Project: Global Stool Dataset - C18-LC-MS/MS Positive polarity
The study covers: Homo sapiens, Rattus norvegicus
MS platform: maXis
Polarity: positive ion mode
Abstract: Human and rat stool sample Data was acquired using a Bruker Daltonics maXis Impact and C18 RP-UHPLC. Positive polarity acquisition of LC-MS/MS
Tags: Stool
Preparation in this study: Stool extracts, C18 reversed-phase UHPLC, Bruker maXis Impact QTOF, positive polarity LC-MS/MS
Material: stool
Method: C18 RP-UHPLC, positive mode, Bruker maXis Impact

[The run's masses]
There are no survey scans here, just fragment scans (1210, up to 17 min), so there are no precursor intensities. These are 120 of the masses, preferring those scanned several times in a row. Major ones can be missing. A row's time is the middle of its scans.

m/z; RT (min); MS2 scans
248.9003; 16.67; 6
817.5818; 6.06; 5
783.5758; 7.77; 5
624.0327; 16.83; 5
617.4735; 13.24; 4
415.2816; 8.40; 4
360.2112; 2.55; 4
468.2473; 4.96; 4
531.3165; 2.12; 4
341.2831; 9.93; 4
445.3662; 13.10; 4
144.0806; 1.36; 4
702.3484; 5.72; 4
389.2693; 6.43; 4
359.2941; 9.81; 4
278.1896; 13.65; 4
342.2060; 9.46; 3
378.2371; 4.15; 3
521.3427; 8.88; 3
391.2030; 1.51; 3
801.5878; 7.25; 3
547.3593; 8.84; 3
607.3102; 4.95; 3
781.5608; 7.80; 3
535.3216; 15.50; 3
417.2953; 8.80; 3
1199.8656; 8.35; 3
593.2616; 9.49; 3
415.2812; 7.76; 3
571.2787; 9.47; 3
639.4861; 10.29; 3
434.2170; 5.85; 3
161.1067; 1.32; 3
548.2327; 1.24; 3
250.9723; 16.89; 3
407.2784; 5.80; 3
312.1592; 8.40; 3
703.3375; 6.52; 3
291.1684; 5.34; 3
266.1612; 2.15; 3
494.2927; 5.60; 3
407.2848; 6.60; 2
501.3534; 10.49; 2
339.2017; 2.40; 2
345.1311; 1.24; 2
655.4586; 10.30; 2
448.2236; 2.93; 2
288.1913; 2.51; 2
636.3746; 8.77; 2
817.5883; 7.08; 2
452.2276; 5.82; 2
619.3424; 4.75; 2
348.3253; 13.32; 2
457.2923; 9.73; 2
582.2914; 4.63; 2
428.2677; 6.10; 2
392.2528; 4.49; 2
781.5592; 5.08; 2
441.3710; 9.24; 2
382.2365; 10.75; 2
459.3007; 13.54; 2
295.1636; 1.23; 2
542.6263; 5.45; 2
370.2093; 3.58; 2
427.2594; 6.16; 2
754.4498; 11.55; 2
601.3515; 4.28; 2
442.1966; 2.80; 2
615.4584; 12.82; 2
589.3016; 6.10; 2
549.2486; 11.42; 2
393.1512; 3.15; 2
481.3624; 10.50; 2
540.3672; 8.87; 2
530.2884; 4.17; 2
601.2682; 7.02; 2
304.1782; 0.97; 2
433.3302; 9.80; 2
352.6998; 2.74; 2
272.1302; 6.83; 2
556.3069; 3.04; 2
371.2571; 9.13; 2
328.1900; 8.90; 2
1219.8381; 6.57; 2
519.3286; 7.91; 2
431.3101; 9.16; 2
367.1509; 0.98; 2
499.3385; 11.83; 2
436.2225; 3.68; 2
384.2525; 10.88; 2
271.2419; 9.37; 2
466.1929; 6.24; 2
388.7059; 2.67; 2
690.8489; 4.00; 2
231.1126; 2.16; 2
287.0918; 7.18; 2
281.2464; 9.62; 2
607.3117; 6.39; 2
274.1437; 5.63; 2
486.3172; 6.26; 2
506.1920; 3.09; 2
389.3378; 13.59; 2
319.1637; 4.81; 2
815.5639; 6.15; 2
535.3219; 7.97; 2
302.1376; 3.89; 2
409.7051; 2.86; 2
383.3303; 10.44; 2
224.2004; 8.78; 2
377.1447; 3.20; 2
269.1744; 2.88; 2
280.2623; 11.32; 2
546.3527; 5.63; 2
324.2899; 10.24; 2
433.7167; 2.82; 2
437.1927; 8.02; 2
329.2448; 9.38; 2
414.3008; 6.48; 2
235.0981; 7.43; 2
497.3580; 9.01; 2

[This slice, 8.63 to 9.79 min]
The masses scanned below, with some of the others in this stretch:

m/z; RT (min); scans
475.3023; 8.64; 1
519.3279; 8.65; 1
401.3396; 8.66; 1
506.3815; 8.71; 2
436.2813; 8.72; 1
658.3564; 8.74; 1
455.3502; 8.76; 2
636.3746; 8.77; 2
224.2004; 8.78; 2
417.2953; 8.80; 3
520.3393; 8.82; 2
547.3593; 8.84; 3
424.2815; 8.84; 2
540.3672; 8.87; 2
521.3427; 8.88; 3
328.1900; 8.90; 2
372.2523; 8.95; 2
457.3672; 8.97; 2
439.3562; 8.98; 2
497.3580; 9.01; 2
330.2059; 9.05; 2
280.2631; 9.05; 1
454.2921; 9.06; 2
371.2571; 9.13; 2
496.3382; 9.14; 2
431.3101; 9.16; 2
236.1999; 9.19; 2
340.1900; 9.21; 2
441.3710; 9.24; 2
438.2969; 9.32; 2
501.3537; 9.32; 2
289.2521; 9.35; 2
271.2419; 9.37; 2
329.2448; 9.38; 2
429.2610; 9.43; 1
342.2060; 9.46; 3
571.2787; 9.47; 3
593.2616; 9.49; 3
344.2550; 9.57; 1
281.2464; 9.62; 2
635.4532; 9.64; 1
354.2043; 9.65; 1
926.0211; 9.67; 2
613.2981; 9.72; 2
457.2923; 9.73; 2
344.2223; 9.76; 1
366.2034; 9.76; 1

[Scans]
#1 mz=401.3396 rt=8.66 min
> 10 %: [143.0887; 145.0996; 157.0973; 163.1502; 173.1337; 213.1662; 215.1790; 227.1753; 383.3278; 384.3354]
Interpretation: Composition C27H45O2+; not identified further. Confidence 1.00. Class: Steroids and steroid derivatives.
Peak assignments:
  383.3278 C27H43O+ loss of H2O
  215.1790 C16H23+ loss of C11H22O2
  173.1337 C13H17+
  145.0996 C11H13+
Candidates, with the chance of each:
  alfacalcidol, C=C1C(=CC=C2CCCC3(C)C2CCC3C(C)CCCC(C)C)CC(O)CC1O as [M+H]+ 14%
  cholest-5-ene-3beta,7alpha,26-triol, CC(CO)CCCC(C)C1CCC2C3C(O)C=C4CC(O)CCC4(C)C3CCC12C as [M+H-H2O]+ 8%
  7-Oxocholesterol, CC(C)CCCC(C)C1CCC2C3C(=O)C=C4CC(O)CCC4(C)C3CCC12C as [M+H]+ 4%
  none of these 74%

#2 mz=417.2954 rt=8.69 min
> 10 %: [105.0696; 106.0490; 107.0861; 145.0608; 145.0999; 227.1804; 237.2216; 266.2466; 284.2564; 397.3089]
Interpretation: Likely formula C21H40N2O6 ([M+H]+, ion C21H41N2O6+). This scan alone may not settle the call. Confidence 0.81.
Peak assignments:
  284.2564 C17H34NO2+ loss of C4H7NO4
  266.2466 C17H32NO+ loss of C4H9NO5
  237.2216 C16H29O+ loss of C5H12N2O5
  227.1804 C17H23+
  145.0999 C11H13+
  145.0608 C5H9N2O3+
  107.0861 C8H11+
  106.0490 C3H8NO3+
  105.0696 C8H9+
Candidates for C21H40N2O6 [M+H]+, with the chance of each:
  CCCCCCCCCCCCCC(O)CC(=O)NCC(=O)NC(CO)C(=O)O (in silico) 12%
  CC(C)CCCCCCCCCCC(O)CC(=O)NCC(=O)NC(CO)C(=O)O (in silico) 5%
  none of these 83%

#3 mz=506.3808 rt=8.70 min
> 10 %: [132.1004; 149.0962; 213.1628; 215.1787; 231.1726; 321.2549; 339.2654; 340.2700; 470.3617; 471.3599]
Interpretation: Likely leucinodeoxycholic acid, CC(C)CC(NC(=O)CCC(C)C1CCC2C3CCC4CC(O)CCC4(C)C3CC(O)C12C)C(=O)O or a close isomer (C30H51NO5, [M+H]+). Confidence 0.72. Class: Steroids and steroid derivatives.
Peak assignments:
  470.3617 C30H48NO3+ loss of 2 H2O
  231.1726 C16H23O+
  215.1787 C16H23+
  213.1628 C16H21+
  149.0962 C10H13O+
  132.1004 C6H14NO2+

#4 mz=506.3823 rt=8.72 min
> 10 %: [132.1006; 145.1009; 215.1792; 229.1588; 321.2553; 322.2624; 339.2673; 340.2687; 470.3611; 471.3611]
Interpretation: Likely leucinodeoxycholic acid, CC(C)CC(NC(=O)CCC(C)C1CCC2C3CCC4CC(O)CCC4(C)C3CC(O)C12C)C(=O)O or a close isomer (C30H51NO5, [M+H]+). Confidence 0.73. Class: Steroids and steroid derivatives.
Peak assignments:
  470.3611 C30H48NO3+ loss of 2 H2O
  229.1588 C16H21O+
  215.1792 C16H23+
  145.1009 C11H13+
  132.1006 C6H14NO2+

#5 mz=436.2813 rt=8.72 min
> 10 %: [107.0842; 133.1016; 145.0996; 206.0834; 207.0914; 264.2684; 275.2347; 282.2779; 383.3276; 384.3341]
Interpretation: Probably CerP 21:1;O2, C21H42NO6P, as [M+H]+. This scan alone may not settle the call. Confidence 0.70.
Peak assignments:
  282.2779 C18H36NO+ loss of C3H7O5P
  275.2347 C19H31O+
  264.2684 C18H34N+ loss of C3H9O6P
  145.0996 C11H13+
  133.1016 C10H13+
  107.0842 C8H11+

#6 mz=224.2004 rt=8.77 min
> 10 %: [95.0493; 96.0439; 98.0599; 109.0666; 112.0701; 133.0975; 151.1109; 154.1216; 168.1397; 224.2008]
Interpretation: Ion formula probably C14H26NO+.

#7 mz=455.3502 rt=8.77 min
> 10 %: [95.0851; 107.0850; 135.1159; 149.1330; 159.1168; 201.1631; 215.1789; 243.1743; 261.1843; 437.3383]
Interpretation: Composition C30H47O3+; not identified further. Confidence 1.00.
Peak assignments:
  437.3383 C30H45O2+ loss of H2O
  261.1843 C17H25O2+ loss of C13H22O
  243.1743 C17H23O+
  215.1789 C16H23+
  201.1631 C15H21+
  159.1168 C12H15+
  149.1330 C11H17+
  135.1159 C10H15+
  107.0850 C8H11+
  95.0851 C7H11+

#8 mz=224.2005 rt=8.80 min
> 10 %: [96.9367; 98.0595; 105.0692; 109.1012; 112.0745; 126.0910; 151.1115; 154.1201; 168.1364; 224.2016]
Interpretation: Ion formula probably C14H26NO+.

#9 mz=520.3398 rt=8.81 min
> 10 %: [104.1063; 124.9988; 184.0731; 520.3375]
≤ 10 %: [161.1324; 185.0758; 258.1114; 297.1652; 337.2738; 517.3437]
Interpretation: Fragments are those of a lysophosphatidylcholine. Mass fits LPC 18:2, C26H50NO7P, as [M+H]+. The chain is known only by its carbons and double bonds.
Peak assignments:
  520.3375 C26H51NO7P+ precursor
  337.2738 C21H37O3+ loss of C5H14NO4P
  124.9988 C2H6O4P+
  104.1063 C5H14NO+

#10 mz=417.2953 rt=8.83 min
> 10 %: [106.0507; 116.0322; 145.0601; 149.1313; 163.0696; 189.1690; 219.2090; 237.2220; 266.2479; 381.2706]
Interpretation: Likely formula C21H40N2O6 ([M+H]+, ion C21H41N2O6+). This scan alone may not settle the call. Confidence 0.81.
Peak assignments:
  381.2706 C21H37N2O4+ loss of 2 H2O
  266.2479 C17H32NO+ loss of C4H9NO5
  237.2220 C16H29O+ loss of C5H12N2O5
  219.2090 C16H27+ loss of C5H14N2O6
  163.0696 C5H11N2O4+
  149.1313 C11H17+
  145.0601 C5H9N2O3+
  116.0322 C4H6NO3+
  106.0507 C3H8NO3+
Candidates for C21H40N2O6 [M+H]+, with the chance of each:
  CCCCCCCCCCCCCC(O)CC(=O)NCC(=O)NC(CO)C(=O)O (in silico) 12%
  CC(C)CCCCCCCCCCC(O)CC(=O)NCC(=O)NC(CO)C(=O)O (in silico) 5%
  none of these 83%

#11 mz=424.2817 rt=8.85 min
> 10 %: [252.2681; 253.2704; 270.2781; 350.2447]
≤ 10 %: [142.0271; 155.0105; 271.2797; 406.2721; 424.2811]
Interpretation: Tentatively the lipid LPE O-15:1 (C20H42NO6P, [M+H]+). Confidence 0.85.
Peak assignments:
  424.2811 C20H43NO6P+ precursor
  406.2721 C20H41NO5P+ loss of H2O
  350.2447 C17H37NO4P+ loss of C3H6O2
  270.2781 C17H36NO+ loss of C3H7O5P
  252.2681 C17H34N+ loss of C3H9O6P
  155.0105 C3H8O5P+

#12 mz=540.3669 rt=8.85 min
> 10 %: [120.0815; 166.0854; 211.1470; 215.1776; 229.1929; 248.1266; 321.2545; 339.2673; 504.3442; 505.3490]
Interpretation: [M+H]+ of C33H49NO5. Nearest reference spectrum Phe-DCA, c1cccc(CC(NC(=O)CCC(C)C2CCC3C4CCC5CC(O)CCC5(C)C4CC(O)C23C)C(=O)O)c1; the fit is partial, so an isomer is as likely. Ambiguous: Phenylalanine conjugated chenodeoxycholic acid (CC(CCC(=O)NC(Cc1ccccc1)C(=O)O)C1CCC2C3C(O)CC4CC(O)CCC4(C)C3CCC12C) fits too.
Peak assignments:
  504.3442 C33H46NO3+ loss of 2 H2O
  339.2673 C24H35O+
  321.2545 C24H33+
  248.1266 C14H18NO3+
  229.1929 C17H25+
  215.1776 C16H23+
  211.1470 C16H19+
  166.0854 C9H12NO2+
  120.0815 C8H10N+

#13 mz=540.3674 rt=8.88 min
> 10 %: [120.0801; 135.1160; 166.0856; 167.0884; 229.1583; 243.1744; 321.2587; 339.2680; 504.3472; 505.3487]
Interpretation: [M+H]+ of C33H49NO5; best candidate, uncertain: Phe-DCA, CC(CCC(=O)NC(Cc1ccccc1)C(=O)O)C1CCC2C3CCC4CC(O)CCC4(C)C3CC(O)C12C. Confidence 0.62. Class: Steroids and steroid derivatives.
Peak assignments:
  504.3472 C33H46NO3+ loss of 2 H2O
  339.2680 C24H35O+
  321.2587 C24H33+
  243.1744 C17H23O+
  229.1583 C16H21O+
  166.0856 C9H12NO2+
  135.1160 C10H15+
  120.0801 C8H10N+
Candidates for C33H49NO5 [M+H]+, with the chance of each:
  Phe-DCA, CC(CCC(=O)NC(Cc1ccccc1)C(=O)O)C1CCC2C3CCC4CC(O)CCC4(C)C3CC(O)C12C 62%
  Phenylalanine conjugated chenodeoxycholic acid, CC(CCC(=O)NC(Cc1ccccc1)C(=O)O)C1CCC2C3C(O)CC4CC(O)CCC4(C)C3CCC12C 4%
  none of these 34%

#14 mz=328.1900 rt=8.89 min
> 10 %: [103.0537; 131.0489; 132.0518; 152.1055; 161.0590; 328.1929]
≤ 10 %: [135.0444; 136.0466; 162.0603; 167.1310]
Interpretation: Composition C20H26NO3+; not identified further. Confidence 1.00. Class: Benzodioxoles.
Peak assignments:
  328.1929 C20H26NO3+ precursor
  161.0590 C10H9O2+ loss of C10H17NO
  152.1055 C9H14NO+ loss of C11H12O2
  135.0444 C8H7O2+ loss of C12H19NO
  131.0489 C9H7O+ loss of C11H19NO2
  103.0537 C8H7+

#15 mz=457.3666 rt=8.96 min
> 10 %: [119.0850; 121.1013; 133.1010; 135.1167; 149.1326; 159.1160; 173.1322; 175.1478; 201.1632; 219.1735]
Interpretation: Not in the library, but it fragments like Soyaspongenol C (CC1(C)C=CC2(C)CCC3(C)C(=CCC4C5(C)CCC(O)C(C)(CO)C5CCC43C)C2C1) offset by +15.9949 = +O. So [M+H]+ of C30H48O3. Suggests an extra oxygen (hydroxylated or oxidized form). The formula is firmer than the structure.
Peak assignments:
  219.1735 C15H23O+
  201.1632 C15H21+
  175.1478 C13H19+
  173.1322 C13H17+
  159.1160 C12H15+
  149.1326 C11H17+
  135.1167 C10H15+
  133.1010 C10H13+
  121.1013 C9H13+
  119.0850 C9H11+

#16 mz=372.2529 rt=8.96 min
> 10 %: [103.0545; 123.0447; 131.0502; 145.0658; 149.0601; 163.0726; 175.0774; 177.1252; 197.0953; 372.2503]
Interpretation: Likely formula C23H33NO3 ([M+H]+, ion C23H34NO3+). Confidence 0.86.
Peak assignments:
  372.2503 C23H34NO3+ precursor
  197.0953 C14H13O+ loss of C9H21NO2
  177.1252 C12H17O+ loss of C11H17NO2
  149.0601 C9H9O2+
  145.0658 C10H9O+
  131.0502 C9H7O+
  123.0447 C7H7O2+
  103.0545 C8H7+
Candidates for C23H33NO3 [M+H]+, with the chance of each:
  CC(C)CNC(=O)C=CC=CCCCCCCC=Cc1ccc(O)c(O)c1 (in silico) 17%
  CC(C)CNC(=O)C=CCCCCCCCC=Cc1ccc2c(c1)OCO2 8%
  none of these 75%

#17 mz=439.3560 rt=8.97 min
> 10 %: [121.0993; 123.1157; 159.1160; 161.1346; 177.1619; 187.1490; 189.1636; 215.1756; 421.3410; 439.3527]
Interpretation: Elutes with scan 15, and the two masses fit one molecule, C30H48O3, as [M+H]+ there and [M+H-H2O]+ here. The ion is then C30H47O2+.
Peak assignments:
  439.3527 C30H47O2+ precursor
  421.3410 C30H45O+ loss of H2O
  189.1636 C14H21+
  187.1490 C14H19+
  177.1619 C13H21+
  159.1160 C12H15+
  123.1157 C9H15+
  121.0993 C9H13+

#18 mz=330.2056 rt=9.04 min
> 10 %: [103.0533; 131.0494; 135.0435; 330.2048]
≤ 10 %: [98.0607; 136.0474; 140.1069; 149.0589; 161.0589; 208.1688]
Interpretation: Composition C20H28NO3+; not identified further. Confidence 1.00. Class: Benzodioxoles.
Peak assignments:
  330.2048 C20H28NO3+ precursor
  208.1688 C13H22NO+ loss of C7H6O2
  149.0589 C9H9O2+ loss of C11H19NO
  135.0435 C8H7O2+ loss of C12H21NO
  131.0494 C9H7O+ loss of C11H21NO2
  103.0533 C8H7+
  98.0607 C5H8NO+

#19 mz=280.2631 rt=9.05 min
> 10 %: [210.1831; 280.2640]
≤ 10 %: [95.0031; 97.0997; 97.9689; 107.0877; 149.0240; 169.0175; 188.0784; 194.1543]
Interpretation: Ion formula probably C18H34NO+.

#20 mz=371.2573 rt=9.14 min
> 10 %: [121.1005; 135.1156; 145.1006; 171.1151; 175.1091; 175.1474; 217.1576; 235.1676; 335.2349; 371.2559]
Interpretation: Likely 3-oxochola-4,6-dien-24-oate, CC(CCC(=O)O)C1CCC2C3C=CC4=CC(=O)CCC4(C)C3CCC12C (C24H34O3, [M+H]+). Confidence 0.82. Class: Steroids and steroid derivatives.
Peak assignments:
  371.2559 C24H35O3+ precursor
  335.2349 C24H31O+ loss of 2 H2O
  235.1676 C15H23O2+ loss of C9H12O
  217.1576 C15H21O+ loss of C9H14O2
  175.1474 C13H19+ loss of C11H16O3
  171.1151 C13H15+
  145.1006 C11H13+
  135.1156 C10H15+
  121.1005 C9H13+
Candidates for C24H34O3 [M+H]+, with the chance of each:
  3-oxochola-4,6-dien-24-oate, CC(CCC(=O)O)C1CCC2C3C=CC4=CC(=O)CCC4(C)C3CCC12C 82%
  C=CCC1CC2=CC(=O)CCC2(C)C2CCC3(C)C(CC(=O)O)CCC3C12 3%
  none of these 15%

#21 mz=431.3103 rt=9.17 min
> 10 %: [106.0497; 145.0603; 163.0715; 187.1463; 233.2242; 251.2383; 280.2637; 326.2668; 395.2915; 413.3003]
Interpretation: [M+H]+ of C22H42N2O6; a weak lead is N-3-hydroxy-13-methyl-hexadecanoyl glycyl-serine, CC(C)CCCCCCCCCCCC(O)CC(=O)NCC(=O)NC(CO)C(=O)O or something close to it. Confidence 0.58. Class: Carboxylic acids and derivatives. This scan alone may not settle the call.
Peak assignments:
  413.3003 C22H41N2O5+ loss of H2O
  395.2915 C22H39N2O4+ loss of 2 H2O
  326.2668 C19H36NO3+ loss of C3H7NO3
  280.2637 C18H34NO+ loss of C4H9NO5
  251.2383 C17H31O+ loss of C5H12N2O5
  233.2242 C17H29+ loss of C5H14N2O6
  187.1463 C14H19+
  163.0715 C5H11N2O4+
  145.0603 C5H9N2O3+
  106.0497 C3H8NO3+

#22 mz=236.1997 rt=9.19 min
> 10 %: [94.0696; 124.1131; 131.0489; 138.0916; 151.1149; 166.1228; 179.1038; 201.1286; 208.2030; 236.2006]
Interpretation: Composition C15H26NO+; not identified further. This scan alone may not settle the call.

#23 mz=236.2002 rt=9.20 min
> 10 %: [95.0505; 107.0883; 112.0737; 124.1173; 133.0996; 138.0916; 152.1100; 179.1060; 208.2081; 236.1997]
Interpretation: Composition C15H26NO+; not identified further. This scan alone may not settle the call.

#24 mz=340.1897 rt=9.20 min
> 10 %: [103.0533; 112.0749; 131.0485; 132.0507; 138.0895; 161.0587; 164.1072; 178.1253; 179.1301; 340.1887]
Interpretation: Composition C21H26NO3+; not identified further. Confidence 1.00. Class: Benzodioxoles.
Peak assignments:
  340.1887 C21H26NO3+ precursor
  164.1072 C10H14NO+ loss of C11H12O2
  161.0587 C10H9O2+ loss of C11H17NO
  138.0895 C8H12NO+
  131.0485 C9H7O+
  112.0749 C6H10NO+
  103.0533 C8H7+

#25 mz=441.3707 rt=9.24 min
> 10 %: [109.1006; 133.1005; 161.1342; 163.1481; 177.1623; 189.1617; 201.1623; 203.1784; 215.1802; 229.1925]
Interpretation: Composition C30H49O2+; not identified further. Confidence 1.00. Class: Prenol lipids.
Peak assignments:
  229.1925 C17H25+
  215.1802 C16H23+
  203.1784 C15H23+
  201.1623 C15H21+
  189.1617 C14H21+
  177.1623 C13H21+
  163.1481 C12H19+
  133.1005 C10H13+
  109.1006 C8H13+

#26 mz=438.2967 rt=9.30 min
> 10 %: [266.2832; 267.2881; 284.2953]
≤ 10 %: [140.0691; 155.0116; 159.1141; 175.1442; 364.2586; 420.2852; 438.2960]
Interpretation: Likely formula C21H44NO6P ([M+H]+, ion C21H45NO6P+). Confidence 0.93. Class: Glycerophospholipids.
Peak assignments:
  438.2960 C21H45NO6P+ precursor
  420.2852 C21H43NO5P+ loss of H2O
  364.2586 C18H39NO4P+ loss of C3H6O2
  284.2953 C18H38NO+ loss of C3H7O5P
  266.2832 C18H36N+ loss of C3H9O6P
  140.0691 C7H10NO2+

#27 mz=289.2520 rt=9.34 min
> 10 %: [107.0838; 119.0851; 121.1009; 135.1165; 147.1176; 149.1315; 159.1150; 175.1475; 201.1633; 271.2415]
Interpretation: Composition C20H33O+; not identified further. Confidence 1.00.
Peak assignments:
  271.2415 C20H31+ loss of H2O
  201.1633 C15H21+ loss of C5H12O
  175.1475 C13H19+ loss of C7H14O
  159.1150 C12H15+ loss of C8H18O
  149.1315 C11H17+ loss of C9H16O
  147.1176 C11H15+ loss of C9H18O
  135.1165 C10H15+ loss of C10H18O
  121.1009 C9H13+ loss of C11H20O
  119.0851 C9H11+ loss of C11H22O
  107.0838 C8H11+ loss of C12H22O

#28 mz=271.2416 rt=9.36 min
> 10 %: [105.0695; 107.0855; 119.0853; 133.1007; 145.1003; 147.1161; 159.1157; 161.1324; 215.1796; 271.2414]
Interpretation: Composition C20H31+; not identified further. This scan alone may not settle the call. Confidence 0.98.
Peak assignments:
  271.2414 C20H31+ precursor
  215.1796 C16H23+ loss of C4H8
  161.1324 C12H17+ loss of C8H14
  159.1157 C12H15+ loss of C8H16
  147.1161 C11H15+ loss of C9H16
  145.1003 C11H13+ loss of C9H18
  133.1007 C10H13+ loss of C10H18
  119.0853 C9H11+ loss of C11H20
  107.0855 C8H11+ loss of C12H20
  105.0695 C8H9+ loss of C12H22

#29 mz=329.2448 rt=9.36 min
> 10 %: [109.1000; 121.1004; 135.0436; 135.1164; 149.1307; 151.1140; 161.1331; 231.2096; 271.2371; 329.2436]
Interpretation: Ion formula probably C20H34NaO2+. This scan alone may not settle the call.

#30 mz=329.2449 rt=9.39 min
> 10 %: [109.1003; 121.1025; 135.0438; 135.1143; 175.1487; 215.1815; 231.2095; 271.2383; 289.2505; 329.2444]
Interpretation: Ion formula probably C20H34NaO2+. This scan alone may not settle the call.

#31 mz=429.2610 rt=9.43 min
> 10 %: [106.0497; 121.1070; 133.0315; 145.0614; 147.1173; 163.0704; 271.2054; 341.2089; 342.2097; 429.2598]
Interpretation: Ion formula probably C24H38NaO5+. This scan alone may not settle the call. Confidence 0.75.
Peak assignments:
  429.2598 C24H38NaO5+ precursor
  147.1173 C11H15+
  145.0614 C8H10NaO+

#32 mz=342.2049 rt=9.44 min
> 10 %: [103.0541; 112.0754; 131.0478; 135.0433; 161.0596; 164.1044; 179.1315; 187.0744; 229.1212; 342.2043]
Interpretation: Tentative: Pipernonaline (C21H27NO3, [M+H]+), O=C(C=CCCCCC=Cc1ccc2c(c1)OCO2)N1CCCCC1, or a close isomer. Belongs to Organoheterocyclic compounds > Benzodioxoles.
Peak assignments:
  342.2043 C21H28NO3+ precursor
  229.1212 C15H17O2+ loss of C6H11NO
  187.0744 C12H11O2+ loss of C9H17NO
  161.0596 C10H9O2+ loss of C11H19NO
  135.0433 C8H7O2+
  131.0478 C9H7O+
  112.0754 C6H10NO+
  103.0541 C8H7+

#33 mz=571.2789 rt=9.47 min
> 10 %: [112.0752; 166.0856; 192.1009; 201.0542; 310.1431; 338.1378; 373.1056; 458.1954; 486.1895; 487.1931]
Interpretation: [M+H]+ of C34H38N2O6; a weak lead is O=C(C1C=CC(c2ccc3c(c2)OCO3)C(C=Cc2ccc3c(c2)OCO3)C1C(=O)N1CCCCC1)N1CCCCC1 or something close to it. Confidence 0.51. Class: Benzodioxoles.
Peak assignments:
  486.1895 C29H28NO6+ loss of C5H11N
  458.1954 C28H28NO5+ loss of C6H11NO
  373.1056 C23H17O5+ loss of C11H22N2O
  338.1378 C20H20NO4+
  310.1431 C19H20NO3+
  201.0542 C12H9O3+
  192.1009 C11H14NO2+
  166.0856 C9H12NO2+
  112.0752 C6H10NO+
Candidates for C34H38N2O6 [M+H]+, with the chance of each:
  O=C(C1C=CC(c2ccc3c(c2)OCO3)C(C=Cc2ccc3c(c2)OCO3)C1C(=O)N1CCCCC1)N1CCCCC1 29%
  O=C(C1C=CC(c2ccc3c(c2)OCO3)C(C(=O)N2CCCCC2)C1C=Cc1ccc2c(c1)OCO2)N1CCCCC1 13%
  Pipercyclobutanamide A(rel), O=C(C=CC1C(C=Cc2ccc3c(c2)OCO3)C(C(=O)N2CCCCC2)C1c1ccc2c(c1)OCO2)N1CCCCC1 5%
  O=C(C=CC1C(c2ccc3c(c2)OCO3)C=CC(C(=O)N2CCCCC2)C1c1ccc2c(c1)OCO2)N1CCCCC1 5%
  O=C(C1C(C=Cc2ccc3c(c2)OCO3)C(C=Cc2ccc3c(c2)OCO3)C1C(=O)N1CCCCC1)N1CCCCC1 3%
  none of these 45%

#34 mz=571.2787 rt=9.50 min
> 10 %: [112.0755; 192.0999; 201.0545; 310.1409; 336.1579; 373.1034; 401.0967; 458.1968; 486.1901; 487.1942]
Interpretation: [M+H]+ of C34H38N2O6; a weak lead is O=C(C1C=CC(c2ccc3c(c2)OCO3)C(C=Cc2ccc3c(c2)OCO3)C1C(=O)N1CCCCC1)N1CCCCC1 or something close to it. Confidence 0.51.
Peak assignments:
  486.1901 C29H28NO6+ loss of C5H11N
  458.1968 C28H28NO5+ loss of C6H11NO
  401.0967 C24H17O6+ loss of C10H22N2
  373.1034 C23H17O5+ loss of C11H22N2O
  336.1579 C21H22NO3+
  310.1409 C19H20NO3+
  201.0545 C12H9O3+
  192.0999 C11H14NO2+
  112.0755 C6H10NO+
Candidates for C34H38N2O6 [M+H]+, with the chance of each:
  O=C(C1C=CC(c2ccc3c(c2)OCO3)C(C=Cc2ccc3c(c2)OCO3)C1C(=O)N1CCCCC1)N1CCCCC1 29%
  O=C(C1C=CC(c2ccc3c(c2)OCO3)C(C(=O)N2CCCCC2)C1C=Cc1ccc2c(c1)OCO2)N1CCCCC1 13%
  Pipercyclobutanamide A(rel), O=C(C=CC1C(C=Cc2ccc3c(c2)OCO3)C(C(=O)N2CCCCC2)C1c1ccc2c(c1)OCO2)N1CCCCC1 5%
  O=C(C=CC1C(c2ccc3c(c2)OCO3)C=CC(C(=O)N2CCCCC2)C1c1ccc2c(c1)OCO2)N1CCCCC1 5%
  O=C(C1C(C=Cc2ccc3c(c2)OCO3)C(C=Cc2ccc3c(c2)OCO3)C1C(=O)N1CCCCC1)N1CCCCC1 3%
  none of these 45%

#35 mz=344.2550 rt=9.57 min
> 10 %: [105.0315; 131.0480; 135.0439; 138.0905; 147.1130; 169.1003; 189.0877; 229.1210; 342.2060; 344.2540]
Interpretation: Ion formula probably C20H35NNaO2+. Another ion of the same compound would help confirm this. Confidence 0.86.
Peak assignments:
  344.2540 C20H35NNaO2+ precursor
  229.1210 C13H18NaO2+ loss of C7H17N
  189.0877 C10H14NaO2+ loss of C10H21N
  169.1003 C13H13+
  138.0905 C8H12NO+
  135.0439 C8H7O2+

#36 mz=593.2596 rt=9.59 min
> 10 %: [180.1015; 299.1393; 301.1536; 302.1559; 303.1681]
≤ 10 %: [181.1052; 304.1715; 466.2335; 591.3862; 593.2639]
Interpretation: Elutes with scan 33, and together they fit one molecule, C34H38N2O6, as [M+H]+ there and [M+Na]+ here. So this ion is probably C34H38N2NaO6+.
Peak assignments:
  593.2639 C34H38N2NaO6+ precursor
  180.1015 C10H14NO2+
Candidates, with the chance of each:
  Piperine, O=C(C=CC=Cc1ccc2c(c1)OCO2)N1CCCCC1 as [2M+Na]+ 18%
  Pipercyclobutanamide A(rel), O=C(C=CC1C(C=Cc2ccc3c(c2)OCO3)C(C(=O)N2CCCCC2)C1c1ccc2c(c1)OCO2)N1CCCCC1 as [M+Na]+ 3%
  none of these 79%

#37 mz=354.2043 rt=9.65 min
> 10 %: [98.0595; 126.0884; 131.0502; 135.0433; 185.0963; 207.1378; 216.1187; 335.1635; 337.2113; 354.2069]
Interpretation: Ion formula probably C22H28NO3+. This scan alone may not settle the call.

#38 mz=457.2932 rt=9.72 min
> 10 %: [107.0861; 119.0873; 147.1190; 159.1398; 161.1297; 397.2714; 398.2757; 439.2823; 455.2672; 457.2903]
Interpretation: Ion formula probably C26H42NaO5+. This scan alone may not settle the call. Confidence 0.85.
Peak assignments:
  457.2903 C26H42NaO5+ precursor
  439.2823 C26H40NaO4+ loss of H2O
  107.0861 C8H11+

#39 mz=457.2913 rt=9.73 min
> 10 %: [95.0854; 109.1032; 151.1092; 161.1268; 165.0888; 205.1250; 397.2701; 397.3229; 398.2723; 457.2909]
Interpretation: Ion formula probably C26H42NaO5+. This scan alone may not settle the call. Some main peaks are unassigned, so the spectrum may be mixed.

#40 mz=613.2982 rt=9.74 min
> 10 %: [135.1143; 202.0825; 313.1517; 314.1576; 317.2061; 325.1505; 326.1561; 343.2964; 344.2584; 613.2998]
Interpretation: Ion formula probably C33H42N4NaO6+. This scan alone may not settle the call. Confidence 0.74.

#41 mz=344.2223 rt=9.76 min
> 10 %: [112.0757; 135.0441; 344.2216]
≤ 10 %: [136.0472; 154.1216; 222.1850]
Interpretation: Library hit: Piperolein B; C21H29NO3; [M+H]+; O=C(CCCCCCC=Cc1ccc2c(c1)OCO2)N1CCCCC1. Belongs to Benzodioxoles.
Peak assignments:
  344.2216 C21H30NO3+ precursor
  222.1850 C14H24NO+ loss of C7H6O2
  154.1216 C9H16NO+ loss of C12H14O2
  135.0441 C8H7O2+
  112.0757 C6H10NO+

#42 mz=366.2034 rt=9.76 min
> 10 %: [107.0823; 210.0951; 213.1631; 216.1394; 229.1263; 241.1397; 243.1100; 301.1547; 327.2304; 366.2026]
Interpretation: Elutes with scan 41, and together they fit one molecule, C21H29NO3, as [M+H]+ there and [M+Na]+ here. That would make the ion C21H29NNaO3+.

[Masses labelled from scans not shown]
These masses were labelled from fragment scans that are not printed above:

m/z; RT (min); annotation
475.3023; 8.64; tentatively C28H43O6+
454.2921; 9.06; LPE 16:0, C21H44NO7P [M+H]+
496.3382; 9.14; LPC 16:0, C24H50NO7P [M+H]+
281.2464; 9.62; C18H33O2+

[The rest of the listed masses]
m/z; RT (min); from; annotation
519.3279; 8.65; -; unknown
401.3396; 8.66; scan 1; C27H45O2+
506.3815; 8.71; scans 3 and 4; likely leucinodeoxycholic acid or an isomer, C30H51NO5 [M+H]+
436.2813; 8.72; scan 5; likely CerP 21:1;O2, C21H42NO6P [M+H]+
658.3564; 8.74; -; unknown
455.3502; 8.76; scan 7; C30H47O3+
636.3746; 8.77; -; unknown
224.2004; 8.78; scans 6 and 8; tentatively C14H26NO+
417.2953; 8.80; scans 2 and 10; probably C21H40N2O6 [M+H]+
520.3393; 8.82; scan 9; LPC 18:2, C26H50NO7P [M+H]+
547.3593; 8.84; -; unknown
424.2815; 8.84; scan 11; tentatively LPE O-15:1, C20H42NO6P [M+H]+
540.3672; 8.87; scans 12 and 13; tentatively Phe-DCA or an isomer, C33H49NO5 [M+H]+
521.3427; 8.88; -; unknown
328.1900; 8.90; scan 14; C20H26NO3+
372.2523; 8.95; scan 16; probably C23H33NO3 [M+H]+
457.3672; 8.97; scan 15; probably C30H48O3 [M+H]+
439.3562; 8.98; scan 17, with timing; probably [M+H-H2O]+ of the molecule that gives 457.3672 (C30H48O3)
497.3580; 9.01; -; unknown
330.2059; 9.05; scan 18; C20H28NO3+
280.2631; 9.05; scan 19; tentatively C18H34NO+
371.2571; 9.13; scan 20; likely 3-oxochola-4,6-dien-24-oate, C24H34O3 [M+H]+
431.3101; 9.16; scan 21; tentatively N-3-hydroxy-13-methyl-hexadecanoyl glycyl-serine or an isomer, C22H42N2O6 [M+H]+
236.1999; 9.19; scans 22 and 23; probably C15H26NO+
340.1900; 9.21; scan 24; C21H26NO3+
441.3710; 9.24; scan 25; C30H49O2+
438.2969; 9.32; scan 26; probably C21H44NO6P [M+H]+
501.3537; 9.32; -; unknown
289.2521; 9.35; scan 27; C20H33O+
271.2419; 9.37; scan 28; probably C20H31+
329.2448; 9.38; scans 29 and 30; tentatively C20H34NaO2+
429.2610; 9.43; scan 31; tentatively C24H38NaO5+
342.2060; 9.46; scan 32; tentatively Pipernonaline or an isomer, C21H27NO3 [M+H]+
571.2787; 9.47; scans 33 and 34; tentatively O=C(C1C=CC(c2ccc3c(c2)OCO3)C(C=Cc2ccc3c(c2)OCO3)C1C(=O)N1CCCCC1)N1CCCCC1 or an isomer, C34H38N2O6 [M+H]+
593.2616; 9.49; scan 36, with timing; probably [M+Na]+ of the molecule that gives 571.2787 (C34H38N2O6)
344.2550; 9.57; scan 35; tentatively C20H35NNaO2+
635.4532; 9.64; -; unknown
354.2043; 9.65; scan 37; tentatively C22H28NO3+
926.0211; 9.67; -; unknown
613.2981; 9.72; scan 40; tentatively C33H42N4NaO6+
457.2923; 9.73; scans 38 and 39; tentatively C26H42NaO5+
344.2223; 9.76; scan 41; putatively Piperolein B, C21H29NO3 [M+H]+
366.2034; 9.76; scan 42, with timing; probably [M+Na]+ of the molecule that gives 344.2223 (putatively Piperolein B)

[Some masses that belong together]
- At 8.97 min, 2 masses probably come from one molecule, C30H48O3: 457.3672 [M+H]+ and 439.3562 [M+H-H2O]+.
- At 9.47 min, 2 masses probably come from one molecule, tentatively O=C(C1C=CC(c2ccc3c(c2)OCO3)C(C=Cc2ccc3c(c2)OCO3)C1C(=O)N1CCCCC1)N1CCCCC1 or an isomer (C34H38N2O6): 571.2787 [M+H]+ and 593.2616 [M+Na]+.
- At 9.76 min, 2 masses probably come from one molecule, putatively Piperolein B (C21H29NO3): 344.2223 [M+H]+ and 366.2034 [M+Na]+.